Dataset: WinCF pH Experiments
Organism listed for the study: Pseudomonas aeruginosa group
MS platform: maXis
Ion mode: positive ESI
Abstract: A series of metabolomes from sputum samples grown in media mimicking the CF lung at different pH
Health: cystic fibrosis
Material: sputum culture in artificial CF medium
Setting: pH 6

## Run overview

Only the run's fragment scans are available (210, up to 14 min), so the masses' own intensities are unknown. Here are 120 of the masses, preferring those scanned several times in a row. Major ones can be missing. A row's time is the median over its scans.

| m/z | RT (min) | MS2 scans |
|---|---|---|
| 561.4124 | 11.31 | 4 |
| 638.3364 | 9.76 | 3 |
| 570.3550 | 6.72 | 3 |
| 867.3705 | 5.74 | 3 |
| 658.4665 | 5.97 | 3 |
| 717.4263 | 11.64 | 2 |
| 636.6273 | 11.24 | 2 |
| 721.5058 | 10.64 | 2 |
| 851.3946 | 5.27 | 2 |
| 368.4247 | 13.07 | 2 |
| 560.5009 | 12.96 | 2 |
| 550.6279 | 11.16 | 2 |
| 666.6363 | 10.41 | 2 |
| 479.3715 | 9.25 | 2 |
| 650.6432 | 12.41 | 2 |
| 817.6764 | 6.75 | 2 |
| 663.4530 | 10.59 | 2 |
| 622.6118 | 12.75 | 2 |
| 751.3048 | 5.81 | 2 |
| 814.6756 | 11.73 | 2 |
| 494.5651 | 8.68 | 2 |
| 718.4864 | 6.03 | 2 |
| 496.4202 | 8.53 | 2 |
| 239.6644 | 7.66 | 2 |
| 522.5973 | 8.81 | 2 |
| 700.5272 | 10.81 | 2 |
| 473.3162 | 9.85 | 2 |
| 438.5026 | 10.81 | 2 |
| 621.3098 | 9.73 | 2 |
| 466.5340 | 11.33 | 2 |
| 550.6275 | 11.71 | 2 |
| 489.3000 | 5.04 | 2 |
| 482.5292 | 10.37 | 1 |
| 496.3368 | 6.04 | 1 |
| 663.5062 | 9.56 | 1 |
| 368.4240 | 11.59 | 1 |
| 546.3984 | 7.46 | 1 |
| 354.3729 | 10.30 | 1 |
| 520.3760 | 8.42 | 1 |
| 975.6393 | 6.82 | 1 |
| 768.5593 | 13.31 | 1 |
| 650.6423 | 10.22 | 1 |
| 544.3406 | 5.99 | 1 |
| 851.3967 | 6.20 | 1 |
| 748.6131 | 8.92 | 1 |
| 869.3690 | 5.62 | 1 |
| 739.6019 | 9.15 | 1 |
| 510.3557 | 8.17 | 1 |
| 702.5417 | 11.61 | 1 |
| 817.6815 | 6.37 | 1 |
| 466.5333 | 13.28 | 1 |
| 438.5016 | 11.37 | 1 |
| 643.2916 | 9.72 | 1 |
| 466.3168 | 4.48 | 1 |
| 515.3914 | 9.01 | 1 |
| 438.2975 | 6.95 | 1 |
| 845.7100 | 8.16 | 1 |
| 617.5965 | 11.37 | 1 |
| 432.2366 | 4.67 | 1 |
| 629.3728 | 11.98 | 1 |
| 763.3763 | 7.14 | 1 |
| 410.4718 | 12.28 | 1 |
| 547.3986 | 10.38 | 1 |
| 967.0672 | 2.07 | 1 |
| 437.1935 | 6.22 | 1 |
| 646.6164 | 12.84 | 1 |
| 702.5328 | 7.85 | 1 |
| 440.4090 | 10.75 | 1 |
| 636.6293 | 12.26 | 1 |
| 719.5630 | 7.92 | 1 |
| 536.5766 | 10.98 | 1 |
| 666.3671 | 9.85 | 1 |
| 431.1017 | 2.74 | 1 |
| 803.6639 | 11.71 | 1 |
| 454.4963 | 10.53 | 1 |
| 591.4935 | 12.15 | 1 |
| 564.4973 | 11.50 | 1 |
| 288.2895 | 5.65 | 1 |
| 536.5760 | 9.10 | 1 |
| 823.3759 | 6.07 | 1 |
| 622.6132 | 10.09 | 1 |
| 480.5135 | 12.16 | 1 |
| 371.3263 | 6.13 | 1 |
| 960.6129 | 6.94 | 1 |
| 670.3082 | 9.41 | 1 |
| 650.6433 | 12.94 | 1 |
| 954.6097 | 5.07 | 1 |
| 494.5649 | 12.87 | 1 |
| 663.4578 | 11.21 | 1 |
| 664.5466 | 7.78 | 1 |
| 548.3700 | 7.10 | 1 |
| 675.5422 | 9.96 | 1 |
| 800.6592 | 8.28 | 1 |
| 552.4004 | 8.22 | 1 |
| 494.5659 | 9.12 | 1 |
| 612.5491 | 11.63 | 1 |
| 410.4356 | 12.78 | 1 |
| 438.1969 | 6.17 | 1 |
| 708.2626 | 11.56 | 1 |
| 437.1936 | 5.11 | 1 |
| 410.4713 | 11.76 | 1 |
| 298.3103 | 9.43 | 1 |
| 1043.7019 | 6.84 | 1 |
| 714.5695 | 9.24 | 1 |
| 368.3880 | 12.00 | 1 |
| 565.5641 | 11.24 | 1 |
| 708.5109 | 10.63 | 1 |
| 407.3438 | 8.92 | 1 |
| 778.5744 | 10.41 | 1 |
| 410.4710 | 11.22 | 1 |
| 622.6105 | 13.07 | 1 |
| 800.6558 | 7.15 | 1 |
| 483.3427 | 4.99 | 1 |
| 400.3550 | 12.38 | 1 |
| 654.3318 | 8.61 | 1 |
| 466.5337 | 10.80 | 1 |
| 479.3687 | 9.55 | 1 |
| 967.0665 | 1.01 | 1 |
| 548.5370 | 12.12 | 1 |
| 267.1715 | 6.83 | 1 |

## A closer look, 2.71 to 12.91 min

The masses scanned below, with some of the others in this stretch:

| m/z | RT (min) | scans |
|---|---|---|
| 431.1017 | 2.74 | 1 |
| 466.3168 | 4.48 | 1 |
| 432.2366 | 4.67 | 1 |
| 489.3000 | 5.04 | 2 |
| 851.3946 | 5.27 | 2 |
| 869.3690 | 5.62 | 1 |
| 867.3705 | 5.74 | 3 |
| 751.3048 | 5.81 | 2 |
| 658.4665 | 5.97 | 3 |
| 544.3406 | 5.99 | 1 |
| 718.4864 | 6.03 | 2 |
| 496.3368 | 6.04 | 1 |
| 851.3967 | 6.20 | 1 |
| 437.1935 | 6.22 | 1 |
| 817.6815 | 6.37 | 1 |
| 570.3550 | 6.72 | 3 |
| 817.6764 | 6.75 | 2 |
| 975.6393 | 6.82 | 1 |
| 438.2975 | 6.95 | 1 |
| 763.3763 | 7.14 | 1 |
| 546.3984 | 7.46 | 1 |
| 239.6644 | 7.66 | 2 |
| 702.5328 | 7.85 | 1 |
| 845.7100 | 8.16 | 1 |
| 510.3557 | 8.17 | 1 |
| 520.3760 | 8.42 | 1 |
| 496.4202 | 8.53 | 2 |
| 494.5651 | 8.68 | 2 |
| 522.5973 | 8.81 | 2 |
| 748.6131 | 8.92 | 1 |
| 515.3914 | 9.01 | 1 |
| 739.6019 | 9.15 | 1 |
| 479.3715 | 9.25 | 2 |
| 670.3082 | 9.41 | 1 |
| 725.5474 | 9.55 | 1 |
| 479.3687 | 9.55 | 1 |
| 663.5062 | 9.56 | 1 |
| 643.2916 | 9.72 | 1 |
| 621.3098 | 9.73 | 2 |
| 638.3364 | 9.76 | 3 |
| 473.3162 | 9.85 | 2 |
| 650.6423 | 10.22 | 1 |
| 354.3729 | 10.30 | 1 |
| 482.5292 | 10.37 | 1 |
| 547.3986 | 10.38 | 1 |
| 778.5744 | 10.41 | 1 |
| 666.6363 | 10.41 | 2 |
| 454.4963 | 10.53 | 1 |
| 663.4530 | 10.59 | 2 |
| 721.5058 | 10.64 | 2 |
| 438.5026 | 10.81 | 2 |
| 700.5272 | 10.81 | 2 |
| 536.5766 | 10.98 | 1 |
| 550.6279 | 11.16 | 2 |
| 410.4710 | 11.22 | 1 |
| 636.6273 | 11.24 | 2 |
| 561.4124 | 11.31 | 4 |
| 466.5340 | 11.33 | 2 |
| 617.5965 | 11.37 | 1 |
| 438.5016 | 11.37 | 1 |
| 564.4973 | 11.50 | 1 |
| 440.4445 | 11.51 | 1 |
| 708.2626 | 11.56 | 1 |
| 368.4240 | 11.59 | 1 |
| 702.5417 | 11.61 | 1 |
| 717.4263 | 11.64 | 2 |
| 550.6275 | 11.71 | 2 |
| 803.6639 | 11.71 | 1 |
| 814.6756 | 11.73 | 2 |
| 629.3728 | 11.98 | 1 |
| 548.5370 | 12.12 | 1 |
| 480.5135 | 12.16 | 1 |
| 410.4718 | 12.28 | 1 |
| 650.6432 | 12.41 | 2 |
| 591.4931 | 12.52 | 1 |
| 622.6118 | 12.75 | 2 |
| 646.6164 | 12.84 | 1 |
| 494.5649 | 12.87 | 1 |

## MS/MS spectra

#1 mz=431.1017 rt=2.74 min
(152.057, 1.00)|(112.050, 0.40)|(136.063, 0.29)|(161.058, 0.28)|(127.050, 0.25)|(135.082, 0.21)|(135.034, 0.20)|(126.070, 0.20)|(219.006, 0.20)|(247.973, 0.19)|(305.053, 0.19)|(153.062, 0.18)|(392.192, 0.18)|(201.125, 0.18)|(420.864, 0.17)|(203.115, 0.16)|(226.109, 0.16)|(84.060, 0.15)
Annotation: Fragments with one fitting formula: 112.050 C4H6N3O+.

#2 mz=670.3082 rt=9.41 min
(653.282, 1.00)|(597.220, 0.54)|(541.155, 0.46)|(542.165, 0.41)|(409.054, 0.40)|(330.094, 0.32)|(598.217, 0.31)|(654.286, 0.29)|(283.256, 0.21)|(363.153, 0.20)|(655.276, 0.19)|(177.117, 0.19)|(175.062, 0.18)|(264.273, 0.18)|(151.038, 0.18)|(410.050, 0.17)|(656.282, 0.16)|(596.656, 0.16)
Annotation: Mass differences fit NH3 to 653.282.

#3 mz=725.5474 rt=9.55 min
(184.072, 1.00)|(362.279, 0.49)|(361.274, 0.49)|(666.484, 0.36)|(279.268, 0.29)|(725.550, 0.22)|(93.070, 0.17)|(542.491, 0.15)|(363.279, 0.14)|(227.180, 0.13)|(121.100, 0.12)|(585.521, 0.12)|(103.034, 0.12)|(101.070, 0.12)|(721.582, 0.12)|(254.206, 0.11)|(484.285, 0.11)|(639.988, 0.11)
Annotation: Fragments with one fitting formula: 101.070 C4H9N2O+, 93.070 C7H9+.

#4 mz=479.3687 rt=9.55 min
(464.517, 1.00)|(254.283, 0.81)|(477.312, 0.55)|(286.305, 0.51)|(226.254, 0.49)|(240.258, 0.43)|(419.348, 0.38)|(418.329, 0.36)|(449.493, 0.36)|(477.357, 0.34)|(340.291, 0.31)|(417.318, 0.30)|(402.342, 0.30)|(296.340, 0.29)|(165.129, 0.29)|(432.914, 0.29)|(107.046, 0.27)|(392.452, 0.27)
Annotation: Mass differences fit C2H4O2 to 419.348.

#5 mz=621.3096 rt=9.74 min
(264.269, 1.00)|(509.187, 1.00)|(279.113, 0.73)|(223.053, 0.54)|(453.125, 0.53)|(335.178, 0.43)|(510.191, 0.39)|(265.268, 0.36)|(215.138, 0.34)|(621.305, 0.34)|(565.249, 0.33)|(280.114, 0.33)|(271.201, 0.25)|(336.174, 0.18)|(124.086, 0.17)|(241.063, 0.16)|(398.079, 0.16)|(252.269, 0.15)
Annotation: C33H51O7P2+; most likely C33H50O7P2 as [M+H]+. No structure assigned. A better scan would help confirm this.
Candidates for C33H50O7P2 [M+H]+, with the chance of each:
- CC(C)(C)c1ccc(OP2OCC3(CO2)COP(=O)(Oc2ccc(C(C)(C)C)cc2C(C)(C)C)OC3)c(C(C)(C)C)c1 (12%)
- not listed (88%)
Annotated peaks:
- m/z 453.125 C21H27O7P2+
- m/z 509.187 C25H35O7P2+
- m/z 565.249 C29H43O7P2+
- m/z 621.305 C33H51O7P2+ precursor

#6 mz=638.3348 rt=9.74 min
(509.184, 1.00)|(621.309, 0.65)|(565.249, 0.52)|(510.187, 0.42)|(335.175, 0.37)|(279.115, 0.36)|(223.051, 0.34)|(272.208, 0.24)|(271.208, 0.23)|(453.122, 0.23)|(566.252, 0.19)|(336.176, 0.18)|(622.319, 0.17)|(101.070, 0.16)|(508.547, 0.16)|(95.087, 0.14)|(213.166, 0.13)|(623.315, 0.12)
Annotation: Comes out with scan 5, and the two masses fit one molecule, C33H50O7P2, as [M+H]+ there and [M+NH4]+ here. The ion is then C33H54NO7P2+.
Annotated peaks:
- m/z 223.051 C11H12O3P+
- m/z 453.122 C21H27O7P2+
- m/z 509.184 C25H35O7P2+
- m/z 565.249 C29H43O7P2+
- m/z 621.309 C33H51O7P2+
- m/z 622.319 C33H52O7P2+•

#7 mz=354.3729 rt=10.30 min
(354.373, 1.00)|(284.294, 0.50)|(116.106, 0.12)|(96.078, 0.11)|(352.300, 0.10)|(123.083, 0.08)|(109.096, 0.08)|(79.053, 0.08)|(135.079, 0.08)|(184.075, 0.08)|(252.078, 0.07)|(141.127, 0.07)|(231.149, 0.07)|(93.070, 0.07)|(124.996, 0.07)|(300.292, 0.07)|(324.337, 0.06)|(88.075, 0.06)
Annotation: Tentative composition C23H48NO+.

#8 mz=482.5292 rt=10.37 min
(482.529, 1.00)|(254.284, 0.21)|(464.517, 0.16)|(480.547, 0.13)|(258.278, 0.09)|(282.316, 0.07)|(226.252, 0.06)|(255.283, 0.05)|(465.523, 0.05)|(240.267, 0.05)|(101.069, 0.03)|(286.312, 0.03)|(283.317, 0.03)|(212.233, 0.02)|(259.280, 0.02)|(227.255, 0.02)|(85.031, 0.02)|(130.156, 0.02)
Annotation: C32H68NO+; most likely C32H67NO as [M+H]+. No structure assigned. A better scan would help confirm this.
Candidates for C32H67NO [M+H]+, with the chance of each:
- N-hexadecylhexadecan-1-amine oxide, CCCCCCCCCCCCCCCC[NH+]([O-])CCCCCCCCCCCCCCCC (21%)
- not listed (79%)
Annotated peaks:
- m/z 226.252 C15H32N+
- m/z 240.267 C16H34N+
- m/z 254.284 C17H36N+
- m/z 258.278 C16H36NO+
- m/z 282.316 C19H40N+
- m/z 464.517 C32H66N+
- m/z 482.529 C32H68NO+ precursor

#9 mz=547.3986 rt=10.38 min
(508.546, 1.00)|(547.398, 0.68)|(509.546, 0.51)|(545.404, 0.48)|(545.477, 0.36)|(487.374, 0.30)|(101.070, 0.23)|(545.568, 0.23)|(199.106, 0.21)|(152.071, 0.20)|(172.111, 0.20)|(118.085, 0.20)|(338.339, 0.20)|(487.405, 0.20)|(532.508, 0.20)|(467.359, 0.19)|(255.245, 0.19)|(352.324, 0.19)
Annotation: Fragments with one fitting formula: 172.111 C12H14N+, 152.071 C8H10NO2+, 118.085 C5H12NO2+, 101.070 C4H9N2O+.

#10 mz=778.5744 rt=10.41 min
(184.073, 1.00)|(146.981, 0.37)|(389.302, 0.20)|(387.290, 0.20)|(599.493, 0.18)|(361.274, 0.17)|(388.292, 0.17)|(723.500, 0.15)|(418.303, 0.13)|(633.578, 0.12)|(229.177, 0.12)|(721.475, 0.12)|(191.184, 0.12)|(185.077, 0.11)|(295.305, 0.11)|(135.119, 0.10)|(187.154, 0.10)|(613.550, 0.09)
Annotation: Tentative composition C45H81NO7P+. A better scan would help confirm this.

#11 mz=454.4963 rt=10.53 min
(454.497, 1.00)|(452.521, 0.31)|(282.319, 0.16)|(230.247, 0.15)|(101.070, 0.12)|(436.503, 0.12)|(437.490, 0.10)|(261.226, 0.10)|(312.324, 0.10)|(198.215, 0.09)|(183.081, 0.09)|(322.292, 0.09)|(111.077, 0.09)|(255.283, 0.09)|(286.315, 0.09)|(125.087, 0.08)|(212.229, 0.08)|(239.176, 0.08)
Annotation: Tentative composition C30H64NO+. A better scan would help confirm this.

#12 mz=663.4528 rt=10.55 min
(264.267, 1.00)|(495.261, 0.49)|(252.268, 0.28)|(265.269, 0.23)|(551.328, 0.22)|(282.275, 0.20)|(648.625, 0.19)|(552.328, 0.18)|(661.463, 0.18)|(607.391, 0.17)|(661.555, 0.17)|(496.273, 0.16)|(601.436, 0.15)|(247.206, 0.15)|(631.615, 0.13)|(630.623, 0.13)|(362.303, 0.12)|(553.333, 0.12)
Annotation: The ion is C42H64O4P+. A better scan would help confirm this. Much of the strong signal is not assigned to this ion.

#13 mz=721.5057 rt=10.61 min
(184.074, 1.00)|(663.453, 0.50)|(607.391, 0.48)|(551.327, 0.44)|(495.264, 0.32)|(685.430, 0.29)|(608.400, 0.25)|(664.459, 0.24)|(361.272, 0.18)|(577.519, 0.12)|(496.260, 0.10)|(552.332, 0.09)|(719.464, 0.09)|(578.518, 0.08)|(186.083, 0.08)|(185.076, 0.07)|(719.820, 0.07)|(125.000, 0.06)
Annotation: Tentative composition C44H70N2O4P+. Another ion of the same compound would help confirm this.
Annotated peaks:
- m/z 125.000 C2H6O4P+
- m/z 184.074 C5H15NO4P+
- m/z 495.264 C30H40O4P+
- m/z 496.260 C29H39NO4P+
- m/z 551.327 C34H48O4P+
- m/z 577.519 C40H67NO+•
- m/z 607.391 C38H56O4P+
- m/z 663.453 C42H64O4P+
- m/z 664.459 C42H65O4P+•

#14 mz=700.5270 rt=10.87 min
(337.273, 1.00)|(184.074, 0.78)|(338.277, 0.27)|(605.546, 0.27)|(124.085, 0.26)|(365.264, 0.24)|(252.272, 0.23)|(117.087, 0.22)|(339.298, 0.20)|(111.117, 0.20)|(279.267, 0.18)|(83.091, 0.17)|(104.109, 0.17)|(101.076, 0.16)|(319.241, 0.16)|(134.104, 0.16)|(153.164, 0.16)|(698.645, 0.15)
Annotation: Tentative composition C39H75NO7P+.

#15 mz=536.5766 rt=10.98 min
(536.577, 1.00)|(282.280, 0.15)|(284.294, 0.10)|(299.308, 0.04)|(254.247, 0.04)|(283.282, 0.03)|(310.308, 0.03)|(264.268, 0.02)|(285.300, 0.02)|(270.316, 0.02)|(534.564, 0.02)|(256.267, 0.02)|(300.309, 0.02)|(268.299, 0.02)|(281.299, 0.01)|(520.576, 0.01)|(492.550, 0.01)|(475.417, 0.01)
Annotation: Tentative composition C36H74NO+.
Candidates for C36H73NO [M+H]+, with the chance of each:
- N-octadecyloctadecanamide, CCCCCCCCCCCCCCCCCCNC(=O)CCCCCCCCCCCCCCCCC (38%)
- N-octadecyloctadecan-1-imine oxide, CCCCCCCCCCCCCCCCCC=[N+]([O-])CCCCCCCCCCCCCCCCCC (16%)
- 16-methyl-N-(16-methylheptadecyl)heptadecanamide, CC(C)CCCCCCCCCCCCCCCNC(=O)CCCCCCCCCCCCCCC(C)C (10%)
- not listed (36%)
Annotated peaks:
- m/z 254.247 C16H32NO+
- m/z 264.268 C18H34N+
- m/z 268.299 C18H38N+
- m/z 270.316 C18H40N+
- m/z 282.280 C18H36NO+
- m/z 284.294 C18H38NO+
- m/z 492.550 C34H70N+
- m/z 536.577 C36H74NO+ precursor

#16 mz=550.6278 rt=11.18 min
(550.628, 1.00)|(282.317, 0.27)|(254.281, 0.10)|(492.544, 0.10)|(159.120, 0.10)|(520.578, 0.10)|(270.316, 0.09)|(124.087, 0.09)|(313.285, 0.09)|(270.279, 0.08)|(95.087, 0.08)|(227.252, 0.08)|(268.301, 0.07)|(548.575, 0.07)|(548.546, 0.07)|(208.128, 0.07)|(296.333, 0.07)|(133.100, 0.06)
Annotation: Tentative composition C38H80N+.

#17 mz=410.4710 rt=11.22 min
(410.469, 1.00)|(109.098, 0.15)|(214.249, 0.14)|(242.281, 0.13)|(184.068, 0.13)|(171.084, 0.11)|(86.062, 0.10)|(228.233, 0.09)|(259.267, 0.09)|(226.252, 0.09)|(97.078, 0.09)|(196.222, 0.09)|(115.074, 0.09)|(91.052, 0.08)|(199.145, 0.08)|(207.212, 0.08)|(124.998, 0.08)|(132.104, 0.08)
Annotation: Tentative composition C28H60N+. A better scan would help confirm this.

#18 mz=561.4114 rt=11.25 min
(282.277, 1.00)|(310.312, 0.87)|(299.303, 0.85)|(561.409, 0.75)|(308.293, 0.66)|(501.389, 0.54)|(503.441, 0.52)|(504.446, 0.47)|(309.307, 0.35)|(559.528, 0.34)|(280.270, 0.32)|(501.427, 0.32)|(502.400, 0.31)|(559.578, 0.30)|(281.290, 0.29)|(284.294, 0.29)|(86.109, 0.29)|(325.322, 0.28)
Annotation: Mass differences fit C2H4O2 to 501.389.

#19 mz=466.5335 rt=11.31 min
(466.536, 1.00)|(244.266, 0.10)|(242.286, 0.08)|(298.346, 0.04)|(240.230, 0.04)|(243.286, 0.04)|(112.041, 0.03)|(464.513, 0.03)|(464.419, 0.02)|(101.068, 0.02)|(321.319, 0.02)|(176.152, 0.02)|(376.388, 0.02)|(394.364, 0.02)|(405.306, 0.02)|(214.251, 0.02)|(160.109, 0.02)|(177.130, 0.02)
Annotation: Tentative composition C32H68N+.

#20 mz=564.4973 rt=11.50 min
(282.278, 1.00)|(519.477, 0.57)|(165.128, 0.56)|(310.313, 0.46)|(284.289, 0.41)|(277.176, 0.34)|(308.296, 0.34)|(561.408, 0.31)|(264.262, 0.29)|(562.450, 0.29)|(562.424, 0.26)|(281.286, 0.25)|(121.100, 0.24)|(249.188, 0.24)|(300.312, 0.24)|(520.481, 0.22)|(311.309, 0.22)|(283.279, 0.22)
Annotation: Mass differences fit CH3NO to 519.477. Fragments with one fitting formula: 165.128 C11H17O+.

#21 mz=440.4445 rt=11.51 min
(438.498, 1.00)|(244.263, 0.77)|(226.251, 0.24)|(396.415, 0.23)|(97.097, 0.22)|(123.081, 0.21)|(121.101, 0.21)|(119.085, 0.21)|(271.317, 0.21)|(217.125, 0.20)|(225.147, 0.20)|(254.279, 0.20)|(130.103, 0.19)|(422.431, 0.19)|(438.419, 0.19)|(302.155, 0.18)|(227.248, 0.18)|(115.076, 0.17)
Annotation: Tentative composition C28H58NO2+. A better scan would help confirm this. Much of the strong signal is not assigned to this ion.

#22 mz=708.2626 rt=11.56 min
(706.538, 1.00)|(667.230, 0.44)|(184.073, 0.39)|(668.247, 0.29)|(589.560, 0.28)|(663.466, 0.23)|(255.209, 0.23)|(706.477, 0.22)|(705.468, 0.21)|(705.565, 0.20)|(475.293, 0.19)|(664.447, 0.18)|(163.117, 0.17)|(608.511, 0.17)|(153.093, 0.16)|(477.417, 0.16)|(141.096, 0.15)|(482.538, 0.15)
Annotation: No confident match or formula.

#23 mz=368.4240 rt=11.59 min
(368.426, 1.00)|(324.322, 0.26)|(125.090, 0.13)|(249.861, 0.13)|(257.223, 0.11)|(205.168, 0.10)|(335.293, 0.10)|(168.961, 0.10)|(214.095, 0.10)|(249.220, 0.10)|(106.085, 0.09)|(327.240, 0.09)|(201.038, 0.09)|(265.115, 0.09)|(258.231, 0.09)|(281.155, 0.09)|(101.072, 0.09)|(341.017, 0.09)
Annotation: Tentative composition C25H54N+. A better scan would help confirm this.

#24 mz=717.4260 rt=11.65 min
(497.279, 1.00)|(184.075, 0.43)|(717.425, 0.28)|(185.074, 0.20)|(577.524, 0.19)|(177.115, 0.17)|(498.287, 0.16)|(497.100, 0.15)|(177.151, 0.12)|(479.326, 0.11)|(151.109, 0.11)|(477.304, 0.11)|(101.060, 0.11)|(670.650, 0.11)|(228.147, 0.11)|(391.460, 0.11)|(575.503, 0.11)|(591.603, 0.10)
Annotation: Fragments with one fitting formula: 101.060 C5H9O2+.

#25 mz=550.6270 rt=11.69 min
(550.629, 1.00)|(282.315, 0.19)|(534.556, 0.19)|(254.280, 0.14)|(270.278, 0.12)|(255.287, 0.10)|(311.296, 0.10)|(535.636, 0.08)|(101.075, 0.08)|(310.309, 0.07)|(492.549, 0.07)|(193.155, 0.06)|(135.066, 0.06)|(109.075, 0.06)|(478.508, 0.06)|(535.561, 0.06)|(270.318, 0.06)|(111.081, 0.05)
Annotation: Tentative composition C38H80N+. A better scan would help confirm this.

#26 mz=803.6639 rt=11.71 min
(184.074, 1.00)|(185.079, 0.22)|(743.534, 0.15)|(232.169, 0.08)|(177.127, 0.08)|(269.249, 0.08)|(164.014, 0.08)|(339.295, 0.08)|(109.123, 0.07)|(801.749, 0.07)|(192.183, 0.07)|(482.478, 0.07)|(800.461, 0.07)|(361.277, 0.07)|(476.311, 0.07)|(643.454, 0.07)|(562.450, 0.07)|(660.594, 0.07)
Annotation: A weak lead: SM 40:1;O3, C45H91N2O7P, [M+H]+.
Annotated peaks:
- m/z 177.127 C12H17O+
- m/z 184.074 C5H15NO4P+
- m/z 232.169 C15H22NO+
- m/z 269.249 C17H33O2+
- m/z 476.311 C24H47NO6P+
- m/z 660.594 C42H78NO4+

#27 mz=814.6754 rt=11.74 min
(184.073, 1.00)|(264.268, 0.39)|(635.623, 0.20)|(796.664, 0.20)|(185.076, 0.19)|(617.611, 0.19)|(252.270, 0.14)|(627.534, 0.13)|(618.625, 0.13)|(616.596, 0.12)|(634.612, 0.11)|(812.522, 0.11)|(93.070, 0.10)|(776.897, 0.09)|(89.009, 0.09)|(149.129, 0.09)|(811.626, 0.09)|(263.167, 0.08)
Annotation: Mass differences fit H2O to 796.664, C6H12O6 to 634.612. Fragments with one fitting formula: 93.070 C7H9+.

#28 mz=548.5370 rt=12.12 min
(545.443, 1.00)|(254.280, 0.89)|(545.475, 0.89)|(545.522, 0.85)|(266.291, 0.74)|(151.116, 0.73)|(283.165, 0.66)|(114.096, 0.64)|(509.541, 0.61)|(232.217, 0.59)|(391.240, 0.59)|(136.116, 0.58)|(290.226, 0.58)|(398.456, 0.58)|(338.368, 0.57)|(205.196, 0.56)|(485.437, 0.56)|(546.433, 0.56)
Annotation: Tentative composition C36H70NO2+. A better scan would help confirm this. Much of the strong signal is not assigned to this ion.

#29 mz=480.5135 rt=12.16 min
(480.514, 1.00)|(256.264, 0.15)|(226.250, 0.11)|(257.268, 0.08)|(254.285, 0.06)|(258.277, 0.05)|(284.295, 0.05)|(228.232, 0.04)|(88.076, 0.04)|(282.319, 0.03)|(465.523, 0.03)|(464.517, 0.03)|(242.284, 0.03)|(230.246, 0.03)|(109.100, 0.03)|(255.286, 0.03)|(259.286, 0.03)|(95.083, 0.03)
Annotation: Tentative composition C32H66NO+.

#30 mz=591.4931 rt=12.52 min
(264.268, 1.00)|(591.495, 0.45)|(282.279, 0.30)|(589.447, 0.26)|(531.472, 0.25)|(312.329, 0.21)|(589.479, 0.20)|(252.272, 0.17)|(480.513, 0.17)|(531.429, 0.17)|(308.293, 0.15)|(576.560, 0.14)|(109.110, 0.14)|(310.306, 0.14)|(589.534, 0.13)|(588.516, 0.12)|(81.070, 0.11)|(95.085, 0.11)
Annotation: Mass differences fit C2H4O2 to 531.472. Fragments with one fitting formula: 81.070 C6H9+.

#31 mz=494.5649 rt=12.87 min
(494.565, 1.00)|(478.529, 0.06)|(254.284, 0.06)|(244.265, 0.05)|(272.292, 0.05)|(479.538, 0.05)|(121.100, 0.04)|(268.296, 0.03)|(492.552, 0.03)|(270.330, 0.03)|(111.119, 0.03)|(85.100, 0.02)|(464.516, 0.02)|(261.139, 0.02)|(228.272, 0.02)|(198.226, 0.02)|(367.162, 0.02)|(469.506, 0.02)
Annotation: Tentative composition C34H72N+. A better scan would help confirm this.

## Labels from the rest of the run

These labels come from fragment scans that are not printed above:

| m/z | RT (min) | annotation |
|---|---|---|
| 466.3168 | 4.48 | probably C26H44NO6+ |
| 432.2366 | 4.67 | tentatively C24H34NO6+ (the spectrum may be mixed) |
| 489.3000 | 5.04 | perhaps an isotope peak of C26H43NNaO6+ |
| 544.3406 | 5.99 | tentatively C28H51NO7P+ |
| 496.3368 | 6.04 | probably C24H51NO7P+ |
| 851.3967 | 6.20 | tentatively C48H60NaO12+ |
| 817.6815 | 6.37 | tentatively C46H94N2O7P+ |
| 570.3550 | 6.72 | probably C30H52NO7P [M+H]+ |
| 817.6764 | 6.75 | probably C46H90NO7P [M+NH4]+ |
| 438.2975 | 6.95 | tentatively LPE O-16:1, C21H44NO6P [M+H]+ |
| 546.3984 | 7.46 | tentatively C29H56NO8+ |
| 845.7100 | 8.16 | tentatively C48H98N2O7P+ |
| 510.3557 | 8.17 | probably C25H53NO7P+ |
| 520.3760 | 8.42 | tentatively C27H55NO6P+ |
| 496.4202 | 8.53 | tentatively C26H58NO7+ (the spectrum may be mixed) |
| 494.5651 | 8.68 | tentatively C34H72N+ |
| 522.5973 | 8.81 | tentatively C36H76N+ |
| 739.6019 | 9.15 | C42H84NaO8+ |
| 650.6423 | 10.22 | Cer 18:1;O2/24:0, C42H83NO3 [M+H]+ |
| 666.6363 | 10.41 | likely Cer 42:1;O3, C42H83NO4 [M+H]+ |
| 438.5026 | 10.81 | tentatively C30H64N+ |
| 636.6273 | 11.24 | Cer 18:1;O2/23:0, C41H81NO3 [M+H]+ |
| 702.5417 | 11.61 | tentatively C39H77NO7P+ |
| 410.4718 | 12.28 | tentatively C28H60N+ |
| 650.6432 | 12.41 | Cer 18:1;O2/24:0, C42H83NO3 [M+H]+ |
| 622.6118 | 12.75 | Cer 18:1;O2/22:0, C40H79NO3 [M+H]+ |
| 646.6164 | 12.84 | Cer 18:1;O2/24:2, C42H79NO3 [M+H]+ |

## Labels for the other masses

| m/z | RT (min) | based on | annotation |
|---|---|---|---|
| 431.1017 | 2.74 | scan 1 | not assigned |
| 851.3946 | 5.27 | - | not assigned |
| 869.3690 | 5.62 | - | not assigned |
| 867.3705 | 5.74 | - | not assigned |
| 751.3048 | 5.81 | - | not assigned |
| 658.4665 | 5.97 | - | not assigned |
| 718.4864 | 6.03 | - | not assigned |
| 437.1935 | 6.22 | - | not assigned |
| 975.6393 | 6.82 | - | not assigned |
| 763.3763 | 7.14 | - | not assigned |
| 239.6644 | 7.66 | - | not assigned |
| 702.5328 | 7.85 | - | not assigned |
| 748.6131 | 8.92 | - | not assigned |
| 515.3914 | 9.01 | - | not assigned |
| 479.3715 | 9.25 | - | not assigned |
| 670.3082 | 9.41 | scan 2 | not assigned |
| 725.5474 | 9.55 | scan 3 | not assigned |
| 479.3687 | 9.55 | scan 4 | not assigned |
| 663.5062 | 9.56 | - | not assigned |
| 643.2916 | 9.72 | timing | probably [M+Na]+ of the molecule that gives 621.3098 (C33H50O7P2) |
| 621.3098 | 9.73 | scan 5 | probably C33H50O7P2 [M+H]+ |
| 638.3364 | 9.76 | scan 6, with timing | probably [M+NH4]+ of the molecule that gives 621.3098 (C33H50O7P2) |
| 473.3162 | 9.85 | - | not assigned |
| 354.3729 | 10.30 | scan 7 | tentatively C23H48NO+ |
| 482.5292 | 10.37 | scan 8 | probably C32H67NO [M+H]+ |
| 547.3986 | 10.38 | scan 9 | not assigned |
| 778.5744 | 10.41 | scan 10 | tentatively C45H81NO7P+ |
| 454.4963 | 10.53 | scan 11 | tentatively C30H64NO+ |
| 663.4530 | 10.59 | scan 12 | probably C42H64O4P+ (the spectrum may be mixed) |
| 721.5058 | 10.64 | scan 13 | tentatively C44H70N2O4P+ |
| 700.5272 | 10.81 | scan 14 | tentatively C39H75NO7P+ |
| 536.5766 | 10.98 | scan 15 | tentatively C36H74NO+ |
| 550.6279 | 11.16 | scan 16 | tentatively C38H80N+ |
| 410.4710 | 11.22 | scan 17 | tentatively C28H60N+ |
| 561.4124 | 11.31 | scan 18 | not assigned |
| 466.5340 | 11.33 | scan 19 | tentatively C32H68N+ |
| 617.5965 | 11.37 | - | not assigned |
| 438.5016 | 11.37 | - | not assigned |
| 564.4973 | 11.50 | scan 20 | not assigned |
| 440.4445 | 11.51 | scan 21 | tentatively C28H58NO2+ (the spectrum may be mixed) |
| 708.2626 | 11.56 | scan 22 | not assigned |
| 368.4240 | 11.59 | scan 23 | tentatively C25H54N+ |
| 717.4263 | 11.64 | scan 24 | not assigned |
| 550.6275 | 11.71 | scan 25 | tentatively C38H80N+ |
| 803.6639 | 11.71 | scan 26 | tentatively SM 40:1;O3, C45H91N2O7P [M+H]+ |
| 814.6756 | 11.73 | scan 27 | not assigned |
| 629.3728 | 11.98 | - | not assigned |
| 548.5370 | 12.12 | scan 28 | tentatively C36H70NO2+ (the spectrum may be mixed) |
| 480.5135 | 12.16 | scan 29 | tentatively C32H66NO+ |
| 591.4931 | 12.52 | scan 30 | not assigned |
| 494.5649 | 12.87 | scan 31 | tentatively C34H72N+ |

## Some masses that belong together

- At 9.73 min, 3 masses probably come from one molecule, C33H50O7P2: 621.3098 [M+H]+, 643.2916 [M+Na]+ and 638.3364 [M+NH4]+.